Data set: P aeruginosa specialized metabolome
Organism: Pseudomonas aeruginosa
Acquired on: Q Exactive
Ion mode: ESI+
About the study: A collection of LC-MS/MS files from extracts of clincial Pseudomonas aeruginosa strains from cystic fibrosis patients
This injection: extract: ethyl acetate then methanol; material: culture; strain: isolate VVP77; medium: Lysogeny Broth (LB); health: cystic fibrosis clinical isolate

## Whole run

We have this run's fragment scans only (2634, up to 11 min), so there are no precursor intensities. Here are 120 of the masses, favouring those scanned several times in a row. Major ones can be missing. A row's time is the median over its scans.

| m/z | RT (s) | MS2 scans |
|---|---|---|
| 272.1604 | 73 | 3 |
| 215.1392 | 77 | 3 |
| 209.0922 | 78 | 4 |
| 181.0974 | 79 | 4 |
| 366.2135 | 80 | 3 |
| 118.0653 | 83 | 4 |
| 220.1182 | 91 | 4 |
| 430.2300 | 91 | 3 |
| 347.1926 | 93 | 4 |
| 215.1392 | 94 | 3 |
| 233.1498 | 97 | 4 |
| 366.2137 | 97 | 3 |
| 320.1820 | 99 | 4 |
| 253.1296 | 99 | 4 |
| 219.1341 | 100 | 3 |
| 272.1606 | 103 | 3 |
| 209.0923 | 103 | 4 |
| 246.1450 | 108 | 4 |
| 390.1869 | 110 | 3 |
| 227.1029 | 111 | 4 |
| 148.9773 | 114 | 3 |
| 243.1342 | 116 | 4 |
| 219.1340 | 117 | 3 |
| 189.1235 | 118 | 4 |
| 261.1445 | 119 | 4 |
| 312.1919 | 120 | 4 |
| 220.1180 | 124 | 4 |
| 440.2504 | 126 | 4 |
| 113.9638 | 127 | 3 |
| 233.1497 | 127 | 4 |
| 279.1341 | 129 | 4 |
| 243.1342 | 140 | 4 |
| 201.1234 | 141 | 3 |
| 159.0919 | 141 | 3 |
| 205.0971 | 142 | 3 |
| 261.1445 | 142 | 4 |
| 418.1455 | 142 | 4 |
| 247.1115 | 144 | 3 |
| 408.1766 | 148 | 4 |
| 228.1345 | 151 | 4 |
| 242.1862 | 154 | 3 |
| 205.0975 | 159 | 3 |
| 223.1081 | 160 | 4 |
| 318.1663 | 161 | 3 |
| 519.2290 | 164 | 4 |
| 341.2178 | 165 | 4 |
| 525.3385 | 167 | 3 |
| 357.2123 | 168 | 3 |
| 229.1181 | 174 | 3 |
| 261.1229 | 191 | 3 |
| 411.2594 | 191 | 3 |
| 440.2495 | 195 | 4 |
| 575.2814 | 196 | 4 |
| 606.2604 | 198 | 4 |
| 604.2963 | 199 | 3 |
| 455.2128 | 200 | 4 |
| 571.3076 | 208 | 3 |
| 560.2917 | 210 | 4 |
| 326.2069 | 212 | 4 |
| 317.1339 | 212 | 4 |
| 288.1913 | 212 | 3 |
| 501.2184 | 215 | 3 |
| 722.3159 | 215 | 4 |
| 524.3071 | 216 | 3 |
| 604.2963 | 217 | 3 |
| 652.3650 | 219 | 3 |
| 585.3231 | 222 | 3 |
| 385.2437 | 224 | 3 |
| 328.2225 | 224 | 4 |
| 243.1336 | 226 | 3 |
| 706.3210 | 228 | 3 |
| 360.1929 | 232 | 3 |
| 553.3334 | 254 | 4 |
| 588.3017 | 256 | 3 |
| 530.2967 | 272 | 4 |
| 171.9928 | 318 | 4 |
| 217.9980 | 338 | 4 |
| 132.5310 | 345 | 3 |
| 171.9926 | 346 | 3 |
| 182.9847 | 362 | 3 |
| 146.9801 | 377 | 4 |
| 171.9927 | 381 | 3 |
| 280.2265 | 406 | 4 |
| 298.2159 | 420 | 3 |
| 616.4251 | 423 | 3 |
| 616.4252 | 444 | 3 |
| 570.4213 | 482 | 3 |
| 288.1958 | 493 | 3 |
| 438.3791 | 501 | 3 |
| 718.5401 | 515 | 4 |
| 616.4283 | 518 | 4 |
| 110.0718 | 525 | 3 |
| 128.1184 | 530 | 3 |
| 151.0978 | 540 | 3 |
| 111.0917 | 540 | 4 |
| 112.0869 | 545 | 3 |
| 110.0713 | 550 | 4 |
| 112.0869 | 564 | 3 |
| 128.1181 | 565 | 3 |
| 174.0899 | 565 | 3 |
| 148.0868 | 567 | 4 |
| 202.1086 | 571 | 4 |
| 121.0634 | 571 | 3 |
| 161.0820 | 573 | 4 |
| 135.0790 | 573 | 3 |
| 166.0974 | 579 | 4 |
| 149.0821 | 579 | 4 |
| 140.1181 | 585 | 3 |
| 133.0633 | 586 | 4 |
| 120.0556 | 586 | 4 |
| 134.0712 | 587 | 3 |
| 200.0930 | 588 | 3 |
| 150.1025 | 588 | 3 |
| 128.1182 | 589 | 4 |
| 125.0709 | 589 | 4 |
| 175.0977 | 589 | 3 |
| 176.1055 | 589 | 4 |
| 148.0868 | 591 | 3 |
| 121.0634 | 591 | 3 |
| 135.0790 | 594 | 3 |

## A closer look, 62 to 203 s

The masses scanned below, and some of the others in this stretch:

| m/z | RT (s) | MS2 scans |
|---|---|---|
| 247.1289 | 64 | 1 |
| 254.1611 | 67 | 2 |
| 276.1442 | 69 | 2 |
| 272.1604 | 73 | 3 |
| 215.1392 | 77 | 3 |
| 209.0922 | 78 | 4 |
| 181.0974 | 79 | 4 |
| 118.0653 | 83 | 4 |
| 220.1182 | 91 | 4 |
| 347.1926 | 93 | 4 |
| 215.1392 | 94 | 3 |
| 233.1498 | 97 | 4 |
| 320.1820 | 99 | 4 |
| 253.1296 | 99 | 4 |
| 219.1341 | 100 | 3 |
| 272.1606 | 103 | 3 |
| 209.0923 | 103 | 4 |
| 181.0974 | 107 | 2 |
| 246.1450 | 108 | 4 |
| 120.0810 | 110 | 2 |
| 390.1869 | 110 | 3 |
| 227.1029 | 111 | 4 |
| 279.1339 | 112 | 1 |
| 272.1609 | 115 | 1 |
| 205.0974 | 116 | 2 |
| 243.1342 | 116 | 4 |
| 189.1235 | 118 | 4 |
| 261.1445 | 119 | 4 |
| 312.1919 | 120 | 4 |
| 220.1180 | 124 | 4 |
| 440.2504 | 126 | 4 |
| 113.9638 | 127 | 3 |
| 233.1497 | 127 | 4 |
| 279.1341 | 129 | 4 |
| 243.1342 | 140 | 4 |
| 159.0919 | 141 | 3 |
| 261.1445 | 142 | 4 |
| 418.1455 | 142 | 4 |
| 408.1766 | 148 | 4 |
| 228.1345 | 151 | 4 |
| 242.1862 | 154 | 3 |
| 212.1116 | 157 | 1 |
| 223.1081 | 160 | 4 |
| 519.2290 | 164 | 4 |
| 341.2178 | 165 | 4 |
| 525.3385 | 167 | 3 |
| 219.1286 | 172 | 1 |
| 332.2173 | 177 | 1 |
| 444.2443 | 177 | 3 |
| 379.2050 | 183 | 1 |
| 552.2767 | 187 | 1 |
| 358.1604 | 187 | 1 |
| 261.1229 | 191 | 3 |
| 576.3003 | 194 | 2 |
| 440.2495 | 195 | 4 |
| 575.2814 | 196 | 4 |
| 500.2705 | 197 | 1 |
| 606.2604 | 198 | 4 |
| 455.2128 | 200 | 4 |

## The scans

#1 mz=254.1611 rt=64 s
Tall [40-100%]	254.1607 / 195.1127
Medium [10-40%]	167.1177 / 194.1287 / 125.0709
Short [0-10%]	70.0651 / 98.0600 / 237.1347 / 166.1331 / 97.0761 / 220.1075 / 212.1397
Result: Tentatively Verpacamide A, NC(N)=NCCCC1NC(=O)C2CCCN2C1=O or a related isomer (C11H19N5O2, [M+H]+).
Peak assignments:
  70.0651: C4H8N+
  98.0600: C5H8NO+
  125.0709: C6H9N2O+
  167.1177: C9H15N2O+ (loss of C2H5N3O)
  194.1287: C10H16N3O+ (loss of CH4N2O)
  195.1127: C10H15N2O2+ (loss of CH5N3)
  254.1607: C11H20N5O2+ (precursor)

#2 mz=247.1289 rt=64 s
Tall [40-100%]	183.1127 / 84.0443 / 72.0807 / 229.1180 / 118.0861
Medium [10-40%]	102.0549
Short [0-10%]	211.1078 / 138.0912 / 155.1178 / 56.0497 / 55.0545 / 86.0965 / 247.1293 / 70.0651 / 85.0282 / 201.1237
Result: Tentatively H-glu-val-oh, CC(C)C(NC(=O)C(N)CCC(=O)O)C(=O)O or a related isomer (C10H18N2O5, [M+H]+). Likely class: Carboxylic acids and derivatives.
Peak assignments:
  56.0497: C3H6N+
  72.0807: C4H10N+
  84.0443: C4H6NO+
  102.0549: C4H8NO2+
  118.0861: C5H12NO2+
  138.0912: C8H12NO+
  155.1178: C8H15N2O+ (loss of C2H4O4)
  183.1127: C9H15N2O2+ (loss of CH2O2 + H2O)
  211.1078: C10H15N2O3+ (loss of 2 H2O)
  229.1180: C10H17N2O4+ (loss of H2O)
  247.1293: C10H19N2O5+ (precursor)

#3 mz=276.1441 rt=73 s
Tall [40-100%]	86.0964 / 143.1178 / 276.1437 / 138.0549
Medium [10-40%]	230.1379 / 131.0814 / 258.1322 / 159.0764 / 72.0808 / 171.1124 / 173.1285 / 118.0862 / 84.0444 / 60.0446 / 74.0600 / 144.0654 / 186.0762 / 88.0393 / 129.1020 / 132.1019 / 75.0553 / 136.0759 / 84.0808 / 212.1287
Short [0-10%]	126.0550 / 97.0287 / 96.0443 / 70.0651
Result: Appears at about the same time as scan 1, and together they fit one molecule, C11H19N5O2, as [M+H]+ there and [M+Na]+ here. Going by this scan only: The ion is C12H22NO6+. A better scan would help confirm this.
Peak assignments:
  60.0446: C2H6NO+
  70.0651: C4H8N+
  72.0808: C4H10N+
  74.0600: C3H8NO+
  84.0444: C4H6NO+
  84.0808: C5H10N+
  86.0964: C5H12N+
  88.0393: C3H6NO2+
  96.0443: C5H6NO+
  97.0287: C5H5O2+
  118.0862: C5H12NO2+
  126.0550: C6H8NO2+
  132.1019: C6H14NO2+
  136.0759: C8H10NO+
  138.0549: C7H8NO2+
  144.0654: C6H10NO3+
  186.0762: C8H12NO4+ (loss of C4H10O2)
  212.1287: C11H18NO3+ (loss of CH2O2 + H2O)
  230.1379: C11H20NO4+ (loss of CH2O2)
  258.1322: C12H20NO5+ (loss of H2O)
  276.1437: C12H22NO6+ (precursor)

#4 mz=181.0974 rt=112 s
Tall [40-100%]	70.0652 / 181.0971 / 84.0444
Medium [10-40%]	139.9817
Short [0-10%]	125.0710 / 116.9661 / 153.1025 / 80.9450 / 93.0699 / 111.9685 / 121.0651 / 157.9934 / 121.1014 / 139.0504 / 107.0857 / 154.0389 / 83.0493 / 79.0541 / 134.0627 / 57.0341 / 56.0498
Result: The ion is C9H13N2O2+. May be an in-source fragment.
Peak assignments:
  70.0652: C4H8N+
  84.0444: C4H6NO+ (loss of C5H7NO)
  93.0699: C7H9+ (loss of C2H4N2O2)
  121.0651: C8H9O+ (loss of CH4N2O)
  125.0710: C6H9N2O+ (loss of C3H4O)
  153.1025: C8H13N2O+ (loss of CO)
  181.0971: C9H13N2O2+ (precursor)

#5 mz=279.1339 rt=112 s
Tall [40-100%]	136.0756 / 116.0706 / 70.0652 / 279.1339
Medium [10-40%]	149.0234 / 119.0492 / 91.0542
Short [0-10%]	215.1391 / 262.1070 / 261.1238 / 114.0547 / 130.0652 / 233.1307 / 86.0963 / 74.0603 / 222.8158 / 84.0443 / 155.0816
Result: [M+H]+, C14H18N2O4, OC(=O)C1CCCN1C(=O)C(N)Cc1ccc(O)cc1, tyrosyl-proline [level 2].
Peak assignments:
  70.0652: C4H8N+ pyrrolinium (proline/pyrrolidine immonium)
  91.0542: C7H7+ benzyl/tropylium
  114.0547: C5H8NO2+
  116.0706: C5H10NO2+
  119.0492: C8H7O+
  136.0756: C8H10NO+ tyrosine immonium
  262.1070: C14H16NO4+ (loss of NH3)
  279.1339: C14H19N2O4+ (precursor)

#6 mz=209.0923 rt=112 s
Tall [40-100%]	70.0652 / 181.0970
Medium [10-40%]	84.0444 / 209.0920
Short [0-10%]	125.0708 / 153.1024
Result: The ion is C10H13N2O3+.
Peak assignments:
  70.0652: C4H8N+
  84.0444: C4H6NO+
  125.0708: C6H9N2O+ (loss of C4H4O2)
  181.0970: C9H13N2O2+ (loss of CO)
  209.0920: C10H13N2O3+ (precursor)
Structure candidates, most likely first:
  0.21 1,7-diazatricyclo[7.3.0.03,7]dodecane-2,6,8-trione, O=C1C2CCC(=O)N2C(=O)C2CCCN12 as [M+H]+
  0.10 Cyclo(Pro-Glu), O=C(O)CCC1NC(=O)C2CCCN2C1=O as [M+H-H2O]+
  0.06 PyroGlu-Pro, O=C1CCC(C(=O)N2CCCC2C(=O)O)N1 as [M+H-H2O]+
  0.63 something else

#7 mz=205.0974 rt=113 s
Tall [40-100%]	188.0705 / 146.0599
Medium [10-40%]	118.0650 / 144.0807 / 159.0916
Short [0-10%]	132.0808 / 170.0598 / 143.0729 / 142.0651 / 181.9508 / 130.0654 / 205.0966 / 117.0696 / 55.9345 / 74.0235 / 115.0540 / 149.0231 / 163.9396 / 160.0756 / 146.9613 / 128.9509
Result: Putatively Tryptophan (C11H12N2O2, [M+H]+): NC(Cc1c[nH]c2ccccc12)C(=O)O Ambiguous: O=C(O)CNCc1c[nH]c2ccccc12 fits too.
Peak assignments:
  74.0235: C2H4NO2+
  115.0540: C9H7+ (loss of C2H6N2O2)
  117.0696: C9H9+ (loss of C2H4N2O2)
  118.0650: C8H8N+ (loss of C3H5NO2)
  130.0654: C9H8N+ (loss of C2H5NO2)
  132.0808: C9H10N+ (loss of C2H3NO2)
  142.0651: C10H8N+ (loss of CH5NO2)
  144.0807: C10H10N+ (loss of CH3NO2)
  146.0599: C9H8NO+ (loss of C2H5NO)
  159.0916: C10H11N2+ (loss of CH2O2)
  160.0756: C10H10NO+ (loss of CH3NO)
  170.0598: C11H8NO+ (loss of H2O + NH3)
  188.0705: C11H10NO2+ (loss of NH3)
  205.0966: C11H13N2O2+ (precursor)

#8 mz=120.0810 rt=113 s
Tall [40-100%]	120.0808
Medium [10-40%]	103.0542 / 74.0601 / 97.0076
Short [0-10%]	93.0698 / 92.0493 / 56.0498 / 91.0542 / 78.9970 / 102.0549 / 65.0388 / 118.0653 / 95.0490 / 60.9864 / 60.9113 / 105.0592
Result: The ion is C8H10N+.
Peak assignments:
  56.0498: C3H6N+ (loss of C5H4)
  65.0388: C5H5+ (loss of C3H5N)
  91.0542: C7H7+ (loss of CH3N)
  92.0493: C6H6N+ (loss of C2H4)
  93.0698: C7H9+ (loss of HCN)
  103.0542: C8H7+ (loss of NH3)
  120.0808: C8H10N+ (precursor)

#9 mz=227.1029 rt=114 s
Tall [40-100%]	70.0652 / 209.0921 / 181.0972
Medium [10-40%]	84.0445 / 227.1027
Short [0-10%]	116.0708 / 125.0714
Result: The ion is C10H15N2O4+.
Peak assignments:
  70.0652: C4H8N+
  84.0445: C4H6NO+
  116.0708: C5H10NO2+
  181.0972: C9H13N2O2+ (loss of CH2O2)
  209.0921: C10H13N2O3+ (loss of H2O)
  227.1027: C10H15N2O4+ (precursor)

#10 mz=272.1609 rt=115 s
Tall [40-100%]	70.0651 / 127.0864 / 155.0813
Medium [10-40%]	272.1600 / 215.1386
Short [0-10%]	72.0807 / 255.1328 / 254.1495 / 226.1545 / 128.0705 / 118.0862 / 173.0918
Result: The ion is C12H22N3O4+. Likely class: Polypeptides.
Peak assignments:
  70.0651: C4H8N+
  127.0864: C6H11N2O+
  155.0813: C7H11N2O2+
  215.1386: C10H19N2O3+ (loss of C2H3NO)
  272.1600: C12H22N3O4+ (precursor)

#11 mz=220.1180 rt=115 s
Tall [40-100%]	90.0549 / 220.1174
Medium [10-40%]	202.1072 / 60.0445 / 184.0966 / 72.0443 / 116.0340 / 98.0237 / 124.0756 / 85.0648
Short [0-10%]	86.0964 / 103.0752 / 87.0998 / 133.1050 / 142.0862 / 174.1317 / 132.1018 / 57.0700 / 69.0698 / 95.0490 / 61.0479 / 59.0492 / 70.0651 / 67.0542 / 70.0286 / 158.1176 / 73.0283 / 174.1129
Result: pantothenic acid, C9H17NO5, [M+H]+, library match (level 2). SMILES CC(C)(CO)C(O)C(=O)NCCC(=O)O.
Peak assignments:
  57.0700: C4H9+
  59.0492: C3H7O+
  67.0542: C5H7+
  69.0698: C5H9+
  70.0286: C3H4NO+
  72.0443: C3H6NO+
  73.0283: C3H5O2+
  85.0648: C5H9O+
  86.0964: C5H12N+
  90.0549: C3H8NO2+
  95.0490: C6H7O+
  98.0237: C4H4NO2+
  103.0752: C5H11O2+
  116.0340: C4H6NO3+
  124.0756: C7H10NO+
  142.0862: C7H12NO2+ (loss of C2H6O3)
  174.1129: C8H16NO3+ (loss of CH2O2)
  184.0966: C9H14NO3+ (loss of 2 H2O)
  202.1072: C9H16NO4+ (loss of H2O)
  220.1174: C9H18NO5+ (precursor)

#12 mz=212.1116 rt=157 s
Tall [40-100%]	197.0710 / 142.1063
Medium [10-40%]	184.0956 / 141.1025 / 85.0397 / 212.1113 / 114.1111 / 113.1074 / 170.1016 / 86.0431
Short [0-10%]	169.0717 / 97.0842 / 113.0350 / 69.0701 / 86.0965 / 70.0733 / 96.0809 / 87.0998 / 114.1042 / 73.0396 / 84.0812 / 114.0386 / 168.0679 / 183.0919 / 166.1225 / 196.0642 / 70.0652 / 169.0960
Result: The ion is C10H15N2O3+. What was isolated is the M+1 isotope of that ion.

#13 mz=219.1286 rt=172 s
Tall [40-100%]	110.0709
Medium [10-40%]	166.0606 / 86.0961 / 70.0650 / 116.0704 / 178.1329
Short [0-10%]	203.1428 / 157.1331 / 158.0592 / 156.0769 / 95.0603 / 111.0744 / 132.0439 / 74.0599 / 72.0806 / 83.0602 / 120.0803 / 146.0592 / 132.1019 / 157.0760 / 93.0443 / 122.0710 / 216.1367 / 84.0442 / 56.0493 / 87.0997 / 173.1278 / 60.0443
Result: The ion at 110.0709 would be the monomer if this is a proton-bound dimer. By mass alone: 86.0961 C5H12N+, 70.0650 C4H8N+. Possible markers: 86.0961 (leucine or isoleucine immonium), 70.0650 (proline immonium).

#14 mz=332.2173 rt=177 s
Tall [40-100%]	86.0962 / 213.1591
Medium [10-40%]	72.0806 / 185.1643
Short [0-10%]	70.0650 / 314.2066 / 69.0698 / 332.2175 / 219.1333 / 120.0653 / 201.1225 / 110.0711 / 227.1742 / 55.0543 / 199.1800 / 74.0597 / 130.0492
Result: Likely formula C15H29N3O5 ([M+H]+, ion C15H30N3O5+). Likely class: Polypeptides.
Peak assignments:
  69.0698: C5H9+
  70.0650: C4H8N+
  72.0806: C4H10N+
  86.0962: C5H12N+
  185.1643: C10H21N2O+
  213.1591: C11H21N2O2+
  219.1333: C9H19N2O4+
  314.2066: C15H28N3O4+ (loss of H2O)
  332.2175: C15H30N3O5+ (precursor)
Structure candidates for C15H29N3O5 [M+H]+, most likely first:
  0.09 Ile-Ile-Ser, CCC(C)C(N)C(=O)NC(C(=O)NC(CO)C(=O)O)C(C)CC
  0.08 Ile-Leu-Ser, CCC(C)C(N)C(=O)NC(CC(C)C)C(=O)NC(CO)C(=O)O
  0.07 Leu-Ile-Ser, CCC(C)C(NC(=O)C(N)CC(C)C)C(=O)NC(CO)C(=O)O
  0.05 Leu-Leu-Ser, CC(C)CC(N)C(=O)NC(CC(C)C)C(=O)NC(CO)C(=O)O
  0.71 something else

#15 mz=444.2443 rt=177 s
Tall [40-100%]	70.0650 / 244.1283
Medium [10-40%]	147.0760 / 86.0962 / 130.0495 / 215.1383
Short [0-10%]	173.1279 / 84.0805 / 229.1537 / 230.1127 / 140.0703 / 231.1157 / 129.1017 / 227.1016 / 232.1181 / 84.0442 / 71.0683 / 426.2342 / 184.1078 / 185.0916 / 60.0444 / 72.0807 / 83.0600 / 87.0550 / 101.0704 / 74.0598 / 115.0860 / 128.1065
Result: Likely formula C19H33N5O7 ([M+H]+, ion C19H34N5O7+). A better scan would help confirm this.
Peak assignments:
  70.0650: C4H8N+
  84.0442: C4H6NO+
  84.0805: C5H10N+
  86.0962: C5H12N+
  129.1017: C6H13N2O+
  130.0495: C5H8NO3+
  140.0703: C7H10NO2+
  147.0760: C5H11N2O3+
  173.1279: C8H17N2O2+
  215.1383: C10H19N2O3+
  227.1016: C10H15N2O4+
  229.1537: C11H21N2O3+
  230.1127: C9H16N3O4+
  244.1283: C10H18N3O4+

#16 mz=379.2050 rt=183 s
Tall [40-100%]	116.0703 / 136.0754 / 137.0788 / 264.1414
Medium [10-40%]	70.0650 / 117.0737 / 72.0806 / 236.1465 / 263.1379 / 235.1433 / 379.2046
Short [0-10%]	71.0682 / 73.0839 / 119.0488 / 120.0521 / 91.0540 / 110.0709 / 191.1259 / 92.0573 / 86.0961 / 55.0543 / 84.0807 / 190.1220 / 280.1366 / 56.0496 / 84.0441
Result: Tentatively Tyr-Val-Pro, CC(C)C(NC(=O)C(N)Cc1ccc(O)cc1)C(=O)N1CCCC1C(=O)O or a related isomer (C19H27N3O5, [M+H]+). What was isolated is the M+1 isotope of that ion.

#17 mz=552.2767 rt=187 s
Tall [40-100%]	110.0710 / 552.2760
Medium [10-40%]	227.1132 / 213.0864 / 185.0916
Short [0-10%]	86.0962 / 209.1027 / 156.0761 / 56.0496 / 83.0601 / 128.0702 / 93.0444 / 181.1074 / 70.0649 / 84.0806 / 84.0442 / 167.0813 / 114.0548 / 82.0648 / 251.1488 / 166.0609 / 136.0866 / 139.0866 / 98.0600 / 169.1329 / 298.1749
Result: Ion formula probably C24H38N7O8+.
Peak assignments:
  86.0962: C5H12N+
  110.0710: C5H8N3+
  156.0761: C6H10N3O2+
  185.0916: C8H13N2O3+
  213.0864: C9H13N2O4+
  552.2760: C24H38N7O8+ (precursor)

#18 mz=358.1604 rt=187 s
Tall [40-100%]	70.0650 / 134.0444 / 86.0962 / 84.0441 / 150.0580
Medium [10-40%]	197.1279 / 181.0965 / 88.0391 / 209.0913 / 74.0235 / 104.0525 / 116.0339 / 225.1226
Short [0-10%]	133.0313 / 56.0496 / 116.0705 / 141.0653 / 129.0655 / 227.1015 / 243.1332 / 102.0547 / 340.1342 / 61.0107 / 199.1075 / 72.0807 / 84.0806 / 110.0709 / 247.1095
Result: Likely formula C15H23N3O7 ([M+H]+, ion C15H24N3O7+).
Peak assignments:
  56.0496: C3H6N+
  70.0650: C4H8N+
  74.0235: C2H4NO2+
  84.0441: C4H6NO+
  86.0962: C5H12N+
  88.0391: C3H6NO2+
  116.0339: C4H6NO3+
  116.0705: C5H10NO2+
  129.0655: C5H9N2O2+
  134.0444: C4H8NO4+
  141.0653: C6H9N2O2+
  181.0965: C9H13N2O2+
  197.1279: C10H17N2O2+
  209.0913: C10H13N2O3+
  225.1226: C11H17N2O3+
Structure candidates, most likely first:
  0.16 CC(C)CC(NC(=O)C1CCC(=O)N1)C(=O)NC(CC(=O)O)C(=O)O as [M+H]+ (in silico)
  0.04 Glu-Leu-Asp, CC(C)CC(NC(=O)C(N)CCC(=O)O)C(=O)NC(CC(=O)O)C(=O)O as [M+H-H2O]+
  0.80 something else

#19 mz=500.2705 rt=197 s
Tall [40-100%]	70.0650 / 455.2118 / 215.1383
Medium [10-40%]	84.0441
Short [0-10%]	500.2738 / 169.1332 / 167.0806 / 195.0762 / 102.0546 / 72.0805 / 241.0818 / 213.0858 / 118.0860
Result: Precursor loses C2H7N to 455.2118. By mass alone: 84.0441 C4H6NO+, 70.0650 C4H8N+. Possible markers: 70.0650 (proline immonium).

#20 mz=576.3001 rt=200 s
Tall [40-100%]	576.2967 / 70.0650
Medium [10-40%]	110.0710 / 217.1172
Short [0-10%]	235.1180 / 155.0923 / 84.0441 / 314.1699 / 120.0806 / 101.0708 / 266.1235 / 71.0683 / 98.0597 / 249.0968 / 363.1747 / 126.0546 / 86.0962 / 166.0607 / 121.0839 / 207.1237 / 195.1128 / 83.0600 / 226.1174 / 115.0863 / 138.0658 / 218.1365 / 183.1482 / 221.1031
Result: By mass alone: 120.0806 C8H10N+, 101.0708 C4H9N2O+, 84.0441 C4H6NO+, 70.0650 C4H8N+. Possible markers: 70.0650 (proline immonium).

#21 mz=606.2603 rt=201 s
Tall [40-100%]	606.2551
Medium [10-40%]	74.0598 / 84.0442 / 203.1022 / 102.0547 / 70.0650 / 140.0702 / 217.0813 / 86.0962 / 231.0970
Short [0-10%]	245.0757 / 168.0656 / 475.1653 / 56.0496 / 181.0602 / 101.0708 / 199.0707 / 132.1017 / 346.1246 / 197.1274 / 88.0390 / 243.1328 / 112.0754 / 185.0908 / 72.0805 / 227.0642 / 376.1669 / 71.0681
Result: By mass alone: 102.0547 C4H8NO2+, 101.0708 C4H9N2O+, 88.0390 C3H6NO2+, 86.0962 C5H12N+, 84.0442 C4H6NO+, 74.0598 C3H8NO+, 72.0805 C4H10N+, 70.0650 C4H8N+, 56.0496 C3H6N+. Possible markers: 86.0962 (leucine or isoleucine immonium), 84.0442 (glutamate or glutamine fragment), 70.0650 (proline immonium). Candidate ion formulas, none certain: C24H40N5O13+ 0.13; C36H36N3O6+ 0.09.

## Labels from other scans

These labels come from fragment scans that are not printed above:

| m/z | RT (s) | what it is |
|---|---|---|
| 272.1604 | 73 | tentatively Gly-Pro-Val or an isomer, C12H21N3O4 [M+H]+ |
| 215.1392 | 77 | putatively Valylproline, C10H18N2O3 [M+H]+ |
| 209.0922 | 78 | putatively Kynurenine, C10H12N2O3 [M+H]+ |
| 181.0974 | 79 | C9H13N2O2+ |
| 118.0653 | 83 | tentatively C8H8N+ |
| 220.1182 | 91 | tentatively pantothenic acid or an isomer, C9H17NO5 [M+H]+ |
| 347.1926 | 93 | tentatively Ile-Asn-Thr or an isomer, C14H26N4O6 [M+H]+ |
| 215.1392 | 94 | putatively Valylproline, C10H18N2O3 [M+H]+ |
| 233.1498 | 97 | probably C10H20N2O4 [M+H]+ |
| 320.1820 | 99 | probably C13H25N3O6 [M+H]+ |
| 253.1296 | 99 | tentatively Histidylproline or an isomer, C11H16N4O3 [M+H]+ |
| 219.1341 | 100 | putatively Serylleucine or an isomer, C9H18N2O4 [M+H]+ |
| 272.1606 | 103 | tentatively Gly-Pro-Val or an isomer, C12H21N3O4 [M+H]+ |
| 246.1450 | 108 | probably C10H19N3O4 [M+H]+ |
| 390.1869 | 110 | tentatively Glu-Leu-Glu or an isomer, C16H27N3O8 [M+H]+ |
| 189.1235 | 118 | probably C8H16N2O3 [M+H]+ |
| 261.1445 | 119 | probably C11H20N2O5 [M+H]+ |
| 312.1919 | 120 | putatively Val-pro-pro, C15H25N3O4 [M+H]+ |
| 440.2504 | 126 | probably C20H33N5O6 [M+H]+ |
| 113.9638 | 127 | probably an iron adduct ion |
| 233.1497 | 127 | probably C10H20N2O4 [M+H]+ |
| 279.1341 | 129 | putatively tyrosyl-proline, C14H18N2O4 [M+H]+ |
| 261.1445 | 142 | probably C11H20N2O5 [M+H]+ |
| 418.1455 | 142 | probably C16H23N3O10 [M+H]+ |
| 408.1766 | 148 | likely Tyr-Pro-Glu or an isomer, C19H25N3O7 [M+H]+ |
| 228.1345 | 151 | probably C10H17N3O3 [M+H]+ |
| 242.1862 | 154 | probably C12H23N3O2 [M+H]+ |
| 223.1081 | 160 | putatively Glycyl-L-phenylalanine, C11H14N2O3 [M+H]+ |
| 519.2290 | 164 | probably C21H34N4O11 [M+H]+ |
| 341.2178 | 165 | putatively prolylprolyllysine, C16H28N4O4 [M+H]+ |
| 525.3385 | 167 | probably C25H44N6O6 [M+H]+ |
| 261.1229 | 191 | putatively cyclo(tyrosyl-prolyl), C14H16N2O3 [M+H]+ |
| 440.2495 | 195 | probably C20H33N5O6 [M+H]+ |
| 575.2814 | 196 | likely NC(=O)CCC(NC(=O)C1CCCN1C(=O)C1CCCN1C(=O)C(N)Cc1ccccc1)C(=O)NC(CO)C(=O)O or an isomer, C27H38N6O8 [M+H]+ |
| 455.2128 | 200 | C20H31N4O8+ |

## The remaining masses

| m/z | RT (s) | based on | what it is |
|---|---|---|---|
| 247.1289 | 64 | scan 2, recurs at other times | tentatively H-glu-val-oh or an isomer, C10H18N2O5 [M+H]+ (perhaps background, or a peak's tail) |
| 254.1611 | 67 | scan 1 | tentatively Verpacamide A or an isomer, C11H19N5O2 [M+H]+ |
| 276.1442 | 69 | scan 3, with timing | probably C12H22NO6+, though it may just be [M+Na]+ of the molecule that gives 254.1611 (tentatively Verpacamide A or an isomer) |
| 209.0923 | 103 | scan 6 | C10H13N2O3+ |
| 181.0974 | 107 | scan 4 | C9H13N2O2+ |
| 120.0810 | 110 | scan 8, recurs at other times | C8H10N+ (perhaps background, or a peak's tail) |
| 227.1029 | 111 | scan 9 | C10H15N2O4+ |
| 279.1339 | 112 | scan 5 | putatively tyrosyl-proline, C14H18N2O4 [M+H]+ |
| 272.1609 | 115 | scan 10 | C12H22N3O4+ |
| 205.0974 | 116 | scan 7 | putatively Tryptophan or an isomer, C11H12N2O2 [M+H]+ |
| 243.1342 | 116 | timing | probably [M+H-H2O]+ of the molecule that gives 261.1445 (C11H20N2O5) |
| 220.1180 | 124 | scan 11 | putatively pantothenic acid, C9H17NO5 [M+H]+ |
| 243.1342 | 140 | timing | probably [M+H-H2O]+ of the molecule that gives 261.1445 (C11H20N2O5) |
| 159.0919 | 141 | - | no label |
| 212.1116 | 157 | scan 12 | perhaps an isotope peak of C10H15N2O3+ |
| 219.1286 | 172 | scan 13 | no label |
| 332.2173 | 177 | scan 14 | probably C15H29N3O5 [M+H]+ |
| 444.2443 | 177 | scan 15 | probably C19H33N5O7 [M+H]+ |
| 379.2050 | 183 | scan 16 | perhaps an isotope peak of C19H28N3O5+ |
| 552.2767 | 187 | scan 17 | tentatively C24H38N7O8+ |
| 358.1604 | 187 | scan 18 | probably C15H23N3O7 [M+H]+ |
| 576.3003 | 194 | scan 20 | no label |
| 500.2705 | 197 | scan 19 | no label |
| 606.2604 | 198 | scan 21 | no label |

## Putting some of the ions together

- At 119 s, 2 masses probably come from one molecule, C11H20N2O5: 261.1445 [M+H]+ and 243.1342 [M+H-H2O]+.
- At 142 s, 2 masses probably come from one molecule, C11H20N2O5: 261.1445 [M+H]+ and 243.1342 [M+H-H2O]+.